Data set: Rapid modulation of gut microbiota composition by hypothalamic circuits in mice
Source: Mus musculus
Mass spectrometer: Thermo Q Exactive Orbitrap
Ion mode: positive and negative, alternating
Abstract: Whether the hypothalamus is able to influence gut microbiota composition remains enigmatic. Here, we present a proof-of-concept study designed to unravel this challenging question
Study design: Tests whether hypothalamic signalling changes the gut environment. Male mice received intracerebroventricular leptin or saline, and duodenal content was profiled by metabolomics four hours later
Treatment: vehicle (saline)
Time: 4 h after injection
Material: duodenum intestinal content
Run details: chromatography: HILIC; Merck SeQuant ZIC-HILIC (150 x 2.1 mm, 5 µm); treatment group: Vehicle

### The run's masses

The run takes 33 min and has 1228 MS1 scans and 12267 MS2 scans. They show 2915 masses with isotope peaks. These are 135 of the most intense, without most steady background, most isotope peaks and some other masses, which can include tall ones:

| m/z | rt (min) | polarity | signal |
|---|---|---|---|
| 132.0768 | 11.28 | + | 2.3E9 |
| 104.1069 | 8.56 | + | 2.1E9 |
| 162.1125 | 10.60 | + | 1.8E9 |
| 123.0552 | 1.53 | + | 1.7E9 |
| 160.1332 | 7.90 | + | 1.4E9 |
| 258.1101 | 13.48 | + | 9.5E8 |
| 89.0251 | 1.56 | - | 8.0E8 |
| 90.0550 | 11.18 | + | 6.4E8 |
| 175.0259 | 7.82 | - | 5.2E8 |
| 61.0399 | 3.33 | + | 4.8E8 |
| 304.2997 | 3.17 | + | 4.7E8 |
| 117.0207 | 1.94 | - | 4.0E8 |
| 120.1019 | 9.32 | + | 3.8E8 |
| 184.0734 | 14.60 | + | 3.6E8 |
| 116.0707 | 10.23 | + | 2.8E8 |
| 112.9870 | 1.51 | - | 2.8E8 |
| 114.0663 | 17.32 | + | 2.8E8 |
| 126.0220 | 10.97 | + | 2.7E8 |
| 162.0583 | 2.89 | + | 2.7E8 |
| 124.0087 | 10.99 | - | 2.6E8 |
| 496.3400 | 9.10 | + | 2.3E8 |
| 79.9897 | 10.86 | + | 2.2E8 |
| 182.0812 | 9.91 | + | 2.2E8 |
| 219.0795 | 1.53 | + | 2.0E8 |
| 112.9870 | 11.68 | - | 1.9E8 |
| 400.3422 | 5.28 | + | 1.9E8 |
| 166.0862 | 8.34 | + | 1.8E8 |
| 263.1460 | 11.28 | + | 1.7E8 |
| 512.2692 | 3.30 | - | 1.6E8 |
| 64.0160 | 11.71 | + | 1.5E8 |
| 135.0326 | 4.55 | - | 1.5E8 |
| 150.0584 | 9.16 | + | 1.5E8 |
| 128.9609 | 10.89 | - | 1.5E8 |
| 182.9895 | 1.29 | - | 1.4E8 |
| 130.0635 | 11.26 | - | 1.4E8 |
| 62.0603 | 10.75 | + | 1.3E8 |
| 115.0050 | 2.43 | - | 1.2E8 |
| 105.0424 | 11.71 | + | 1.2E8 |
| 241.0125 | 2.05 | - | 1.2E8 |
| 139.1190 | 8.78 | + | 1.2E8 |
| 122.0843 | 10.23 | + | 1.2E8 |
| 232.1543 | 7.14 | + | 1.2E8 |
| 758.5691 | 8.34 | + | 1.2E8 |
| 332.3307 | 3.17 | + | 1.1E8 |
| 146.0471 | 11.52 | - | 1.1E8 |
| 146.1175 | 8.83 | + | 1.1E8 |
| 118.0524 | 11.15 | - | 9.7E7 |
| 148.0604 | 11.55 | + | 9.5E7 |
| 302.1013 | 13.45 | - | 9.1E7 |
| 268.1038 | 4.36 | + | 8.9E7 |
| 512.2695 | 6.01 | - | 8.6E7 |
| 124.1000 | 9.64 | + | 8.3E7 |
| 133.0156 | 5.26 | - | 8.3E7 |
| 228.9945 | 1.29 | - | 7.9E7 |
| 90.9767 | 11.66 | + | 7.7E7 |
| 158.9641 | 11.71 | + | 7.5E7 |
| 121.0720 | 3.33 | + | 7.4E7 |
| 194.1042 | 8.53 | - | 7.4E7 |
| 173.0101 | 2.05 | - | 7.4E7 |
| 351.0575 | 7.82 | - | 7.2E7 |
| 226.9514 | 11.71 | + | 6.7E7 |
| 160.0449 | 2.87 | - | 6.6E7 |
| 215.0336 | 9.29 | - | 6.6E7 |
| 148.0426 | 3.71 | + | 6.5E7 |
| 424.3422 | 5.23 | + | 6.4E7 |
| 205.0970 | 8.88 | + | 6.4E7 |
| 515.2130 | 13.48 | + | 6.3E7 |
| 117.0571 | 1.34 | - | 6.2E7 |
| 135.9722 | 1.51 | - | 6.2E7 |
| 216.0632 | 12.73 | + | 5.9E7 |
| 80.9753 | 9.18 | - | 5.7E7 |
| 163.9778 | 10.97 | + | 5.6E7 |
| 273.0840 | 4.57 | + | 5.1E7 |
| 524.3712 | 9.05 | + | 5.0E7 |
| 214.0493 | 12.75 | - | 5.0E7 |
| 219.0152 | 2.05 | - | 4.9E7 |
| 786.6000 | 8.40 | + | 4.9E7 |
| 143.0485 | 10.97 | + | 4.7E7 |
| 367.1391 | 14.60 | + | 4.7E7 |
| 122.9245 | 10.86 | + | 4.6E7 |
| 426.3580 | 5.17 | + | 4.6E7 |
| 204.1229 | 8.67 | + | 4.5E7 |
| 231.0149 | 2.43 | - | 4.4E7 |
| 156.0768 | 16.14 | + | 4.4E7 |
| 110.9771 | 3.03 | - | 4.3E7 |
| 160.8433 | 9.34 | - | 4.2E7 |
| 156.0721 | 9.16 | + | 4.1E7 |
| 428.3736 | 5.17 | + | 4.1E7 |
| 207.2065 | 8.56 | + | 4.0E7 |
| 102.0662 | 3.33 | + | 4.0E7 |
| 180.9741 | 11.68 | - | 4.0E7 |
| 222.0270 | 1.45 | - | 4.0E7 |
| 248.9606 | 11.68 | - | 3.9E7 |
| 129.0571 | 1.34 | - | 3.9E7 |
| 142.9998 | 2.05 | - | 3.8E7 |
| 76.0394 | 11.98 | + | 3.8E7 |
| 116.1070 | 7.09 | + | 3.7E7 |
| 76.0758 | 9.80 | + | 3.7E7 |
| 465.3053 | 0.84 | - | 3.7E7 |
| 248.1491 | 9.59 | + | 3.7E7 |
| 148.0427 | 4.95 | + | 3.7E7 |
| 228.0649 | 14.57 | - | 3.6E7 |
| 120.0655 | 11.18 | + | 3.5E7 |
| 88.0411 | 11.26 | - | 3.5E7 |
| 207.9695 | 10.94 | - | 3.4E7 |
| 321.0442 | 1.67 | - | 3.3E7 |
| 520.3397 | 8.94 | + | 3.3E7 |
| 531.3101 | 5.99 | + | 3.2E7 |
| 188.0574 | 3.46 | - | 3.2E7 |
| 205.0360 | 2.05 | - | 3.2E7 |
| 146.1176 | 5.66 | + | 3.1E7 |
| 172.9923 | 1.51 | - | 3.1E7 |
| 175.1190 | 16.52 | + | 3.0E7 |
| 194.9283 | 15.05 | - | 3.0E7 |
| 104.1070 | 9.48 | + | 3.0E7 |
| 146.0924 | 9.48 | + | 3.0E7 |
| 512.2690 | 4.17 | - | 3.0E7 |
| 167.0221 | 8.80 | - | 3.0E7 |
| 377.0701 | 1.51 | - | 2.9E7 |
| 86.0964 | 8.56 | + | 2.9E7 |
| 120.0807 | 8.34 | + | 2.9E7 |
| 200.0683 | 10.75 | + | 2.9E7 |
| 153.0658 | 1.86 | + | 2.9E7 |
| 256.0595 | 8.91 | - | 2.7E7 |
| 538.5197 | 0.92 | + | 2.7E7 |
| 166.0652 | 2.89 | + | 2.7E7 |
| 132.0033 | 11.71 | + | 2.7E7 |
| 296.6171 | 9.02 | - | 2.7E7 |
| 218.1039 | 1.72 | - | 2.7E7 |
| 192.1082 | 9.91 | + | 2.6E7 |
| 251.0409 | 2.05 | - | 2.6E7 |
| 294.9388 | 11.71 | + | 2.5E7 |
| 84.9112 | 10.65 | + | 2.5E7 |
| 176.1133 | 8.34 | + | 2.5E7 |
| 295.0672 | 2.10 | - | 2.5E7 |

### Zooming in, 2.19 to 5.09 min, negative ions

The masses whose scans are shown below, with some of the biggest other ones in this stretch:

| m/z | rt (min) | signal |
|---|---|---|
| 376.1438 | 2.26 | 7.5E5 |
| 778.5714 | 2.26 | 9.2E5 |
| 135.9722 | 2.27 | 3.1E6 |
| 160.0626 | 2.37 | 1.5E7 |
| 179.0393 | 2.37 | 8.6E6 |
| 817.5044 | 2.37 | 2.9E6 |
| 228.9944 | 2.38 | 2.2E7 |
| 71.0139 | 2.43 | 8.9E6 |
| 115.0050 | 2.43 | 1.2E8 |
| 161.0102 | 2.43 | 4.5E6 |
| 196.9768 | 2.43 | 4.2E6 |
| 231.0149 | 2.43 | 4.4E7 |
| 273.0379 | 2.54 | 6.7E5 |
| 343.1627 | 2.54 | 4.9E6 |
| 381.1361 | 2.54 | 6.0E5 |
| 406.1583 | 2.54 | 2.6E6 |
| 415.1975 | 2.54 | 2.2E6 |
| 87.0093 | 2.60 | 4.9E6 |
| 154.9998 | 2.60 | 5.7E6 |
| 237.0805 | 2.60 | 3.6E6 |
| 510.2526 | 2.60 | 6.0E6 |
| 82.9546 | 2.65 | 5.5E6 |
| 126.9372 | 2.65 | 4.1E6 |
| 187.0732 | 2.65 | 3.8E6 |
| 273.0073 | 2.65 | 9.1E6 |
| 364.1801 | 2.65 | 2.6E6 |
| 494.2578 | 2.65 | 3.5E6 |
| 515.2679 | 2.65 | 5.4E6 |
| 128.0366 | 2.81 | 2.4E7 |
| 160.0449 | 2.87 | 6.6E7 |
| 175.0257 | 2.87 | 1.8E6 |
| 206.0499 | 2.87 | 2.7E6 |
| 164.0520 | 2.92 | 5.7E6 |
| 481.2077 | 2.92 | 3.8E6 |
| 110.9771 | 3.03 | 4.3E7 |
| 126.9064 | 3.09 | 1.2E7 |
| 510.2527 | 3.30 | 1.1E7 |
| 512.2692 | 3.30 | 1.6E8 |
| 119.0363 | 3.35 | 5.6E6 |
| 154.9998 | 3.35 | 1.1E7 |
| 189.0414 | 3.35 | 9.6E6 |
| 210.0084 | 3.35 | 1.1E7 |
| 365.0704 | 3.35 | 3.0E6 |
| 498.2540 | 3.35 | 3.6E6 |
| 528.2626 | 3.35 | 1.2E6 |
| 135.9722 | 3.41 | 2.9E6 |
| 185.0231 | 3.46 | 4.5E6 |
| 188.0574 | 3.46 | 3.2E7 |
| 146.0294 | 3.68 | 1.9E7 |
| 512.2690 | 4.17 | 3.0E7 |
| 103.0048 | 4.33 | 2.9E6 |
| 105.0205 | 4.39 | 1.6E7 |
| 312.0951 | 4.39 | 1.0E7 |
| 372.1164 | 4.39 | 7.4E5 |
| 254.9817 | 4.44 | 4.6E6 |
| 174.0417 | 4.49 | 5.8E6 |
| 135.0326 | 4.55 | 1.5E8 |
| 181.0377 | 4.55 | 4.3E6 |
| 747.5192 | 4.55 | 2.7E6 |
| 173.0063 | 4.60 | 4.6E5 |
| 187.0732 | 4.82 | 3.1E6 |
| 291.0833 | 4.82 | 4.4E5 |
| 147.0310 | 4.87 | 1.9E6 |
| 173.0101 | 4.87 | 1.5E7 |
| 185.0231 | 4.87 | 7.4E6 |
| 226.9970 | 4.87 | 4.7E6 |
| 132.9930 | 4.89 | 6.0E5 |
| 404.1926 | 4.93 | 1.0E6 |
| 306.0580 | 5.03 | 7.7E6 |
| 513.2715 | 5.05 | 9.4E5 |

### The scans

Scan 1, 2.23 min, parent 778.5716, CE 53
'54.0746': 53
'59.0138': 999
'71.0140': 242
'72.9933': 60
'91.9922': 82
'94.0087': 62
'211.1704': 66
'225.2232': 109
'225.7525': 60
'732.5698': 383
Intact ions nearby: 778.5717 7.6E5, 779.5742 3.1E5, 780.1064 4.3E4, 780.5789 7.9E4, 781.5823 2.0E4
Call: Probably HexCer 34:0;O4, C40H79NO10, as [M+HCOO]-. (p = 0.80).
Peaks:
  59.0138 C2H3O2-
  71.0140 C3H3O2-
  72.9933 C2HO3-
  211.1704 C13H23O2-
  225.2232 C15H29O-

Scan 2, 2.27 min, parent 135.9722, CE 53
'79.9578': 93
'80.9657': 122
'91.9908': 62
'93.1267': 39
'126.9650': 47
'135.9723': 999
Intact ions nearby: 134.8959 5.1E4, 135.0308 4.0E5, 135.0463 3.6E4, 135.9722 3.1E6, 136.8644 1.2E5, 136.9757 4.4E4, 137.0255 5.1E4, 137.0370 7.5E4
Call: Likely inorganic or metal-containing ion. (p = 0.65)

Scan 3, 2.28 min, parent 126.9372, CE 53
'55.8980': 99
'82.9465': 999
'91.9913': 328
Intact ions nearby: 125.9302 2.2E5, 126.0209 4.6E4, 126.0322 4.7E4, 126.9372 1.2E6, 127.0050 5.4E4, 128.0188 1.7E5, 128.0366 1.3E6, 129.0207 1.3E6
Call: Likely inorganic or metal-containing ion. This scan alone may not settle the call. (p = 0.78)

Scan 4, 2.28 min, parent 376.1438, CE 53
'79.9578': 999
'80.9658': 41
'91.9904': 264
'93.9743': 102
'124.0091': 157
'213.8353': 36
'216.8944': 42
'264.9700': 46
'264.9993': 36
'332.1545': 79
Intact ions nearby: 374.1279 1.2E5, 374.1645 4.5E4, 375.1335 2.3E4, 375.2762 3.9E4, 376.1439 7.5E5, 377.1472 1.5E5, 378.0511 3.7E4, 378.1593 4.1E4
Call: Tentative formulas, best first: C16H26NO7S- 0.69. If right, neutral C16H27NO7S, [M-H]-. Assuming C16H26NO7S-: assigned ions: 332.1545 C15H26NO5S-, 80.9658 HO3S-.

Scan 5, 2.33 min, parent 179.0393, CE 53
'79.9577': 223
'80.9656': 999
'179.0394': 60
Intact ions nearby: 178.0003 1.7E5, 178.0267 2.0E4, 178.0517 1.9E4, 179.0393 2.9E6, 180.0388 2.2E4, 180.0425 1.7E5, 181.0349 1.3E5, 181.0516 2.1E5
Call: Likely inorganic or metal-containing ion. (p = 0.80)

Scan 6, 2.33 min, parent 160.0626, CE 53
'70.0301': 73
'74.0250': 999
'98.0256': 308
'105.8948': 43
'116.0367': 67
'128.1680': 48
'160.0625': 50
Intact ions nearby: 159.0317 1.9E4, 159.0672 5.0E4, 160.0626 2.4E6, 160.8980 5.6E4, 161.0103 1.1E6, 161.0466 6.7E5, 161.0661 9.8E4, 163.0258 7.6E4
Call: Low-mass fragments fit 74.0250 C2H4NO2-, 70.0301 C3H4NO-.

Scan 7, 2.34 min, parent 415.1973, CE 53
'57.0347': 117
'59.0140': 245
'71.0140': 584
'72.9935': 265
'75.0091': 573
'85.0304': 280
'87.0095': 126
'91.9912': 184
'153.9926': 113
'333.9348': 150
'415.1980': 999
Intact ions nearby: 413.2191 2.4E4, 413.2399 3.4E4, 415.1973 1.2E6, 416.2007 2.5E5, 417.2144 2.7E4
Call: Ion C20H31O9-, likely [M-H]- of C20H32O9; structure open. (p = 0.91).
Peaks:
  57.0347 C3H5O-
  59.0140 C2H3O2-
  71.0140 C3H3O2-
  72.9935 C2HO3-
  75.0091 C2H3O3-
  85.0304 C4H5O2-
  87.0095 C3H3O3-
  415.1980 C20H31O9- precursor

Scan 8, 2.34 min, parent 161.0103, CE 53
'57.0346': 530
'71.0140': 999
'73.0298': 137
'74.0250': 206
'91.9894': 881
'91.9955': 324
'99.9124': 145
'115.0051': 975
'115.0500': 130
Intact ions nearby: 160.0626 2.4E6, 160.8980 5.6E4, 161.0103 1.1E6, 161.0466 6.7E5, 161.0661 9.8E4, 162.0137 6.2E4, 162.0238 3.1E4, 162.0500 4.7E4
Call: Neutral losses: CH2O2 to 115.0051. Low-mass fragments fit 73.0298 C3H5O2-, 71.0140 C3H3O2-, 57.0346 C3H5O-.

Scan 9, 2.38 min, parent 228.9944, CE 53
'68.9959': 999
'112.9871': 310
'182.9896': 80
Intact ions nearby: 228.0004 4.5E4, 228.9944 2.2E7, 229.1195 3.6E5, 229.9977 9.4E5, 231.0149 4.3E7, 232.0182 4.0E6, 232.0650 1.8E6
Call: Ion formula probably C4H3F6O4-. (p = 0.84).
Peaks:
  68.9959 CF3-
  182.9896 C3HF6O2- loss of CH2O2

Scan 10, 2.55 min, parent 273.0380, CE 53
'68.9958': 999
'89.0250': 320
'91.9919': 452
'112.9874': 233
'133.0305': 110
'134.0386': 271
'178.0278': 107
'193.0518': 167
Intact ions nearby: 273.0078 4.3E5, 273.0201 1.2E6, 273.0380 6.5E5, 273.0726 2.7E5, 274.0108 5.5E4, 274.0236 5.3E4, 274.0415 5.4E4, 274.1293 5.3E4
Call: Ion formula probably C7H14O9P-. This spectrum alone may not be enough to confirm it. Much of the strong signal is not assigned to this ion. The spectrum may be mixed.

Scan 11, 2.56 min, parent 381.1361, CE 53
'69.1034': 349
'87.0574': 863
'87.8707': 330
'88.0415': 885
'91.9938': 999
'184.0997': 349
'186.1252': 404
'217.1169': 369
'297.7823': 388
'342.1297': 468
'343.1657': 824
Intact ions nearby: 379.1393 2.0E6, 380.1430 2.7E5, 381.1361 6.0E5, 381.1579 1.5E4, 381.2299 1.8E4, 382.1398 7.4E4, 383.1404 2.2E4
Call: Ion formula probably C14H24ClN4O6-. The selected precursor is its M+2 isotope peak.

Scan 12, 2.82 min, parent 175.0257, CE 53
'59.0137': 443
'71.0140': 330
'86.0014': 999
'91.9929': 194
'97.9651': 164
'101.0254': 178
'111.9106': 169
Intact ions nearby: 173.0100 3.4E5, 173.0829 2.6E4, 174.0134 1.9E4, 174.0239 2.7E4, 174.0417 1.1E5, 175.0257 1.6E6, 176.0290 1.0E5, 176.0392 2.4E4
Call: Neutral losses: C2H2O3 to 101.0254. Low-mass fragments fit 71.0140 C3H3O2-, 59.0137 C2H3O2-.

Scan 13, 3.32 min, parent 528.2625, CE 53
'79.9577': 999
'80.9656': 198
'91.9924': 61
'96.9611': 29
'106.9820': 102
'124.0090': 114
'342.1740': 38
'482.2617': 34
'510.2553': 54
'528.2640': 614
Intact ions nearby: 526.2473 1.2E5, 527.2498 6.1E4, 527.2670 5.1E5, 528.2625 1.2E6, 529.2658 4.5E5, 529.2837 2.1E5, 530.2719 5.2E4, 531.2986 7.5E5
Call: Tentative formulas, best first: C26H42NO8S- 0.13.

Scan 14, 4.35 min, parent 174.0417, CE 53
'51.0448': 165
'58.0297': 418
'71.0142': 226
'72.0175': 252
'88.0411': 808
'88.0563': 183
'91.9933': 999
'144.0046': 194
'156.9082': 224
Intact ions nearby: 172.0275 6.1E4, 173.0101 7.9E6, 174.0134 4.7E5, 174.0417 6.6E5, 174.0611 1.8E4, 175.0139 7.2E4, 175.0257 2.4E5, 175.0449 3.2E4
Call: Neutral losses: C3H2O3 to 88.0411. Low-mass fragments fit 71.0142 C3H3O2-, 58.0297 C2H4NO-.

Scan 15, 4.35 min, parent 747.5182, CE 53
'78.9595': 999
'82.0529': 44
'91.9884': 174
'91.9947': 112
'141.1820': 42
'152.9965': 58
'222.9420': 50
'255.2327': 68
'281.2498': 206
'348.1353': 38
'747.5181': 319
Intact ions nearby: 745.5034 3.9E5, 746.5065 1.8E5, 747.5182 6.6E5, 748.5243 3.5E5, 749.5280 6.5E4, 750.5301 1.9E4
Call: [M-H]- of PG 16:0_18:1, C40H77O10P (rule-based lipid annotation).
Peaks:
  78.9595 O3P-
  152.9965 C3H6O5P-
  255.2327 C16H31O2-
  281.2498 C18H33O2-
  747.5181 C40H76O10P- precursor

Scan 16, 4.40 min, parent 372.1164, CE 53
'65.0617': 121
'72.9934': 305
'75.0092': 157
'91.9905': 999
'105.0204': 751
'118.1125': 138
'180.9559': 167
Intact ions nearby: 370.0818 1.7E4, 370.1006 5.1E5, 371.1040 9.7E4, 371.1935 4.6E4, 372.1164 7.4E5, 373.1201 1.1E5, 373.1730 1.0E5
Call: Ion formula probably C13H18N5O8-. Another ion of the same compound would help confirm this. (p = 0.67).
Peaks:
  72.9934 C2HO3-
  75.0092 C2H3O3-

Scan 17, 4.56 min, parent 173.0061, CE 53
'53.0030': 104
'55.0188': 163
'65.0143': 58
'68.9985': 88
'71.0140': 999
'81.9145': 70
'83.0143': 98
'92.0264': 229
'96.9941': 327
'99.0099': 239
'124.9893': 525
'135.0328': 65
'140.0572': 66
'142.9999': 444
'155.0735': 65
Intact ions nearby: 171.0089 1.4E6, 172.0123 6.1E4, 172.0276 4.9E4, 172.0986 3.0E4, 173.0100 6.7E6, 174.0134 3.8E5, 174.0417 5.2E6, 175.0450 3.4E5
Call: Low-mass fragments fit 71.0140 C3H3O2-. The spectrum may be mixed.

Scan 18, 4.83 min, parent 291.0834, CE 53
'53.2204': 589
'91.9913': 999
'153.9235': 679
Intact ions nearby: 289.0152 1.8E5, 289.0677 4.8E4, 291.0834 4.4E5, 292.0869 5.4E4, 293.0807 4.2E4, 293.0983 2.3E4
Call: Ion formula probably C10H15N2O8-. This scan alone may not settle the call. Much of the strong signal is not assigned to this ion.

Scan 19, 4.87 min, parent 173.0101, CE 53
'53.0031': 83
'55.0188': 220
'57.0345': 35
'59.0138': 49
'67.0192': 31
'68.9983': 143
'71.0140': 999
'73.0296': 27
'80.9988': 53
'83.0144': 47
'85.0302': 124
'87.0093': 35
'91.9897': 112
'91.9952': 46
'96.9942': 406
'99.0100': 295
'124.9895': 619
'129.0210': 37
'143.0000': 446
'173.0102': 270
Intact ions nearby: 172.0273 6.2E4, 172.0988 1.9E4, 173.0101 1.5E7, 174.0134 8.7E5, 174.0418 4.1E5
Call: Tentatively Dehydroascorbic acid, O=C1OC(C(O)CO)C(=O)C1=O or a related isomer (C6H6O6, [M-H]-). (p = 0.52).
Possible structures for C6H6O6 [M-H]- (probability):
  Dehydroascorbic acid, O=C1OC(C(O)CO)C(=O)C1=O: 0.23
  none of these: 0.77
Peaks:
  53.0031 C3HO-
  55.0188 C3H3O-
  59.0138 C2H3O2-
  68.9983 C3HO2-
  71.0140 C3H3O2-
  80.9988 C4HO2- loss of C2H4O4
  83.0144 C4H3O2- loss of C2H2O4
  85.0302 C4H5O2- loss of C2O4
  96.9942 C4HO3- loss of C2H4O3
  173.0102 C6H5O6- precursor

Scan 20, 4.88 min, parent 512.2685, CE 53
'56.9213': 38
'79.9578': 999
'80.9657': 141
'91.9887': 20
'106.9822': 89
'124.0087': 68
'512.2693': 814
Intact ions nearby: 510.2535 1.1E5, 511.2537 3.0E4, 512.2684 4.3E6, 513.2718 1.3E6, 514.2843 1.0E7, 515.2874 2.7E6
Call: Ion C26H42NO7S-, likely [M-H]- of C26H43NO7S; structure open. (p = 0.99). Class: Steroids and steroid derivatives.
Possible structures for C26H43NO7S [M-H]- (probability):
  CC(C=CC(=O)NCCS(=O)(=O)O)C1CCC2C3C(O)C(O)C4CC(O)CCC4(C)C3CCC12C: 0.09
  CC(CCC(=O)NCCS(=O)(=O)O)C1CCC2C3C(O)C=C4CC(O)CCC4(C)C3CC(O)C12C (in silico): 0.04
  none of these: 0.87
Peaks:
  80.9657 HO3S-
  512.2693 C26H42NO7S- precursor

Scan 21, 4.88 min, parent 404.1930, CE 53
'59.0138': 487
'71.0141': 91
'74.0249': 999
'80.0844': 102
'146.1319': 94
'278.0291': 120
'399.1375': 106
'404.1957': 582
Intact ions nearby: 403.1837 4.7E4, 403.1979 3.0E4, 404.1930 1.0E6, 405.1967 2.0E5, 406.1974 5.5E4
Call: Tentative formulas, best first: C18H30NO9- 0.81. If right, neutral C18H31NO9, [M-H]-. Assuming C18H30NO9-: peaks explained: 74.0249 C2H4NO2-, 71.0141 C3H3O2-, 59.0138 C2H3O2-.

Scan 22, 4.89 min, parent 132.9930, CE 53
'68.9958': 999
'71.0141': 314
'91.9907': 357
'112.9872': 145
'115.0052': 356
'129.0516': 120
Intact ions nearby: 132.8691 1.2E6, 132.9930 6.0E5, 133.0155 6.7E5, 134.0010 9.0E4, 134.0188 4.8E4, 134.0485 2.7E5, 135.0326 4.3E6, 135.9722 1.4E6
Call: Low-mass fragments fit 71.0141 C3H3O2-. The spectrum may be mixed.

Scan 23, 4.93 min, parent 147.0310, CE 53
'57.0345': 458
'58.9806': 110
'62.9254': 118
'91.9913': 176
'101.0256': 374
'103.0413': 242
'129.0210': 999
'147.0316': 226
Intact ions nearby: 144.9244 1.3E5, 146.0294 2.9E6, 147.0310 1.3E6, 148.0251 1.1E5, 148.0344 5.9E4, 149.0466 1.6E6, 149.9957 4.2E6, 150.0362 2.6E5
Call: Neutral losses: H2O to 129.0210, CO2 to 103.0413, CH2O2 to 101.0256. Low-mass fragments fit 57.0345 C3H5O-.

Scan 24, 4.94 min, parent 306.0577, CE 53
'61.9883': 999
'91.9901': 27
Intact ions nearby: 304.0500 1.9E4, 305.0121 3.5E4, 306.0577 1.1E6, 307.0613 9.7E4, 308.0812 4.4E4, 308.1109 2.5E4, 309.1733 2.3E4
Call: Level 4: C9H12N3O9-.

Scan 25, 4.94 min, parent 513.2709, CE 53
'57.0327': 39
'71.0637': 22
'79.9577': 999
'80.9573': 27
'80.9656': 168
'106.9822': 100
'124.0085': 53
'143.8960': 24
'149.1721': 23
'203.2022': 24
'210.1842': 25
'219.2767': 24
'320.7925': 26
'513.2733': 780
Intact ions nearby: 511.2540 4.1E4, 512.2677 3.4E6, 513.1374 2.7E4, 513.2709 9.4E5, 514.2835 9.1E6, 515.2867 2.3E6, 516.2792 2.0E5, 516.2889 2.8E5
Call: Ion C26H42NO7S-, likely [M-H]- of C26H43NO7S; structure open. (p = 0.84) Class: Steroids and steroid derivatives. The selected precursor is its M+1 isotope peak.

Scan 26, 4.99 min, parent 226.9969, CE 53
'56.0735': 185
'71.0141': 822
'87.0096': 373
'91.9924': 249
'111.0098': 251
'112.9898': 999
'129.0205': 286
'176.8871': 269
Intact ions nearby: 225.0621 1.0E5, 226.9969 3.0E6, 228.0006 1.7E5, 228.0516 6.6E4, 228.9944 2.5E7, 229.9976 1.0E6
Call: Neutral losses: H3PO4 to 129.0205. Low-mass fragments fit 71.0141 C3H3O2-.

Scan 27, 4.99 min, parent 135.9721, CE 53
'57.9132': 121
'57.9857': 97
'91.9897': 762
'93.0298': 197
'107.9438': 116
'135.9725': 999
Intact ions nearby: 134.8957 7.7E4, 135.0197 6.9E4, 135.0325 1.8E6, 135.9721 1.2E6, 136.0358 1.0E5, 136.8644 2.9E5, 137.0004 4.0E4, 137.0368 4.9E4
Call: Likely inorganic or metal-containing ion. This scan alone may not settle the call. (p = 0.78)

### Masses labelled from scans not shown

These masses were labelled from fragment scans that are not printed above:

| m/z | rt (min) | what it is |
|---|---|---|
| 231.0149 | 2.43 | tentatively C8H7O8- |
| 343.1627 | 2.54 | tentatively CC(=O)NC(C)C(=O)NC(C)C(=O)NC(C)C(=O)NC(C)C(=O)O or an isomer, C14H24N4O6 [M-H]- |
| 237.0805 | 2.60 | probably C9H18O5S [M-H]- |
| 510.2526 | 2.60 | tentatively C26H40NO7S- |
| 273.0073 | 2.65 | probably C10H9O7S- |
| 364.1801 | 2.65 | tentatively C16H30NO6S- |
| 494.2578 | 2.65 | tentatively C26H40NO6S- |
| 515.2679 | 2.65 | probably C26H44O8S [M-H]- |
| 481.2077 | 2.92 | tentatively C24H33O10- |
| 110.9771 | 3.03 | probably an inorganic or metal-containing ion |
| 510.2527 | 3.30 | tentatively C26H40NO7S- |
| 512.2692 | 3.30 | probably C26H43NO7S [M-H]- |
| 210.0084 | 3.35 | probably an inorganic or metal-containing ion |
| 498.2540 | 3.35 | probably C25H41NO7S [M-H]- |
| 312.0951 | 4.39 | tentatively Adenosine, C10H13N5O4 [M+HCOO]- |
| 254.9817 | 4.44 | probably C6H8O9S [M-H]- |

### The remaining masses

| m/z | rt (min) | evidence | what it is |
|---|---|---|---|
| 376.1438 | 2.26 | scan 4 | no label |
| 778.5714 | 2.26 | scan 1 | likely HexCer 34:0;O4, C40H79NO10 [M+HCOO]- |
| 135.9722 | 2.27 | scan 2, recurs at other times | probably an inorganic or metal-containing ion (perhaps background, or a peak's tail) |
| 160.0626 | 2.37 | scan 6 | no label |
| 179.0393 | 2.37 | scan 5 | probably an inorganic or metal-containing ion |
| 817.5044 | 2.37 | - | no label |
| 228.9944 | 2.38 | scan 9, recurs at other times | tentatively C4H3F6O4- (perhaps background, or a peak's tail) |
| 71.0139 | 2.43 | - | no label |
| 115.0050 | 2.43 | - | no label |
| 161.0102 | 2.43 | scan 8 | no label |
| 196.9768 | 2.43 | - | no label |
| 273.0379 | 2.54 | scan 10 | tentatively C7H14O9P- (the spectrum may be mixed) |
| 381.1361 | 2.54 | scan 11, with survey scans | probably an isotope peak of 379.1393 |
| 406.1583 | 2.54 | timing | probably [M+NO3]- of the molecule that gives 343.1627 (C14H24N4O6) |
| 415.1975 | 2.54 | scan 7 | probably C20H32O9 [M-H]- |
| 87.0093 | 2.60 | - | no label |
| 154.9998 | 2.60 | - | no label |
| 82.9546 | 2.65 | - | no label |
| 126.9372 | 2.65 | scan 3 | probably an inorganic or metal-containing ion |
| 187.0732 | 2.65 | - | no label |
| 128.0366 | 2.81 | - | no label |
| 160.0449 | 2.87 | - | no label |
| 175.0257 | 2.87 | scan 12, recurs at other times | no label (perhaps background, or a peak's tail) |
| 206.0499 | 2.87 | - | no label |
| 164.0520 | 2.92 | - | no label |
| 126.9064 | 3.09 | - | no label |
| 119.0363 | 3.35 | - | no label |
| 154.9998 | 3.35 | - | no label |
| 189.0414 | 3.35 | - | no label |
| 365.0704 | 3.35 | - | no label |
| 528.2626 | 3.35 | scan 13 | no label |
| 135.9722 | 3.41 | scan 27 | probably an inorganic or metal-containing ion |
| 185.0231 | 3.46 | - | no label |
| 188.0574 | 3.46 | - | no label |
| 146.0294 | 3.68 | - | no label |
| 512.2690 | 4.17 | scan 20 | probably C26H43NO7S [M-H]- |
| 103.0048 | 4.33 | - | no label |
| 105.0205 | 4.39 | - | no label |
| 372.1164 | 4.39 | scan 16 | tentatively C13H18N5O8- |
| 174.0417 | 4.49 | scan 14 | no label |
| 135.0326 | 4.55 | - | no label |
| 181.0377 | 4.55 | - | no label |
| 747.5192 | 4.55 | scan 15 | PG 16:0_18:1 or its isomer BMP, C40H77O10P [M-H]- |
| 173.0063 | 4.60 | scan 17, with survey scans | probably an isotope peak of 171.0090 |
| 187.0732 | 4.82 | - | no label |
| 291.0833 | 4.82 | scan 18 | tentatively C10H15N2O8- (the spectrum may be mixed) |
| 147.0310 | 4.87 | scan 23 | no label |
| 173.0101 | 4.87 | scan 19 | tentatively Dehydroascorbic acid or an isomer, C6H6O6 [M-H]- |
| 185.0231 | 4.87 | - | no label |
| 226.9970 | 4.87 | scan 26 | no label |
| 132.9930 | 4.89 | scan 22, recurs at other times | no label (perhaps background, or a peak's tail) |
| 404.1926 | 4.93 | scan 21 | no label |
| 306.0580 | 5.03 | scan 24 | C9H12N3O9- |
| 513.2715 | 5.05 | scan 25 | perhaps an isotope peak of C26H42NO7S- |

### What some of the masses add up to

- At 2.54 min, 2 masses probably come from one molecule, tentatively CC(=O)NC(C)C(=O)NC(C)C(=O)NC(C)C(=O)NC(C)C(=O)O or an isomer (C14H24N4O6): 343.1627 [M-H]- and 406.1583 [M+NO3]-.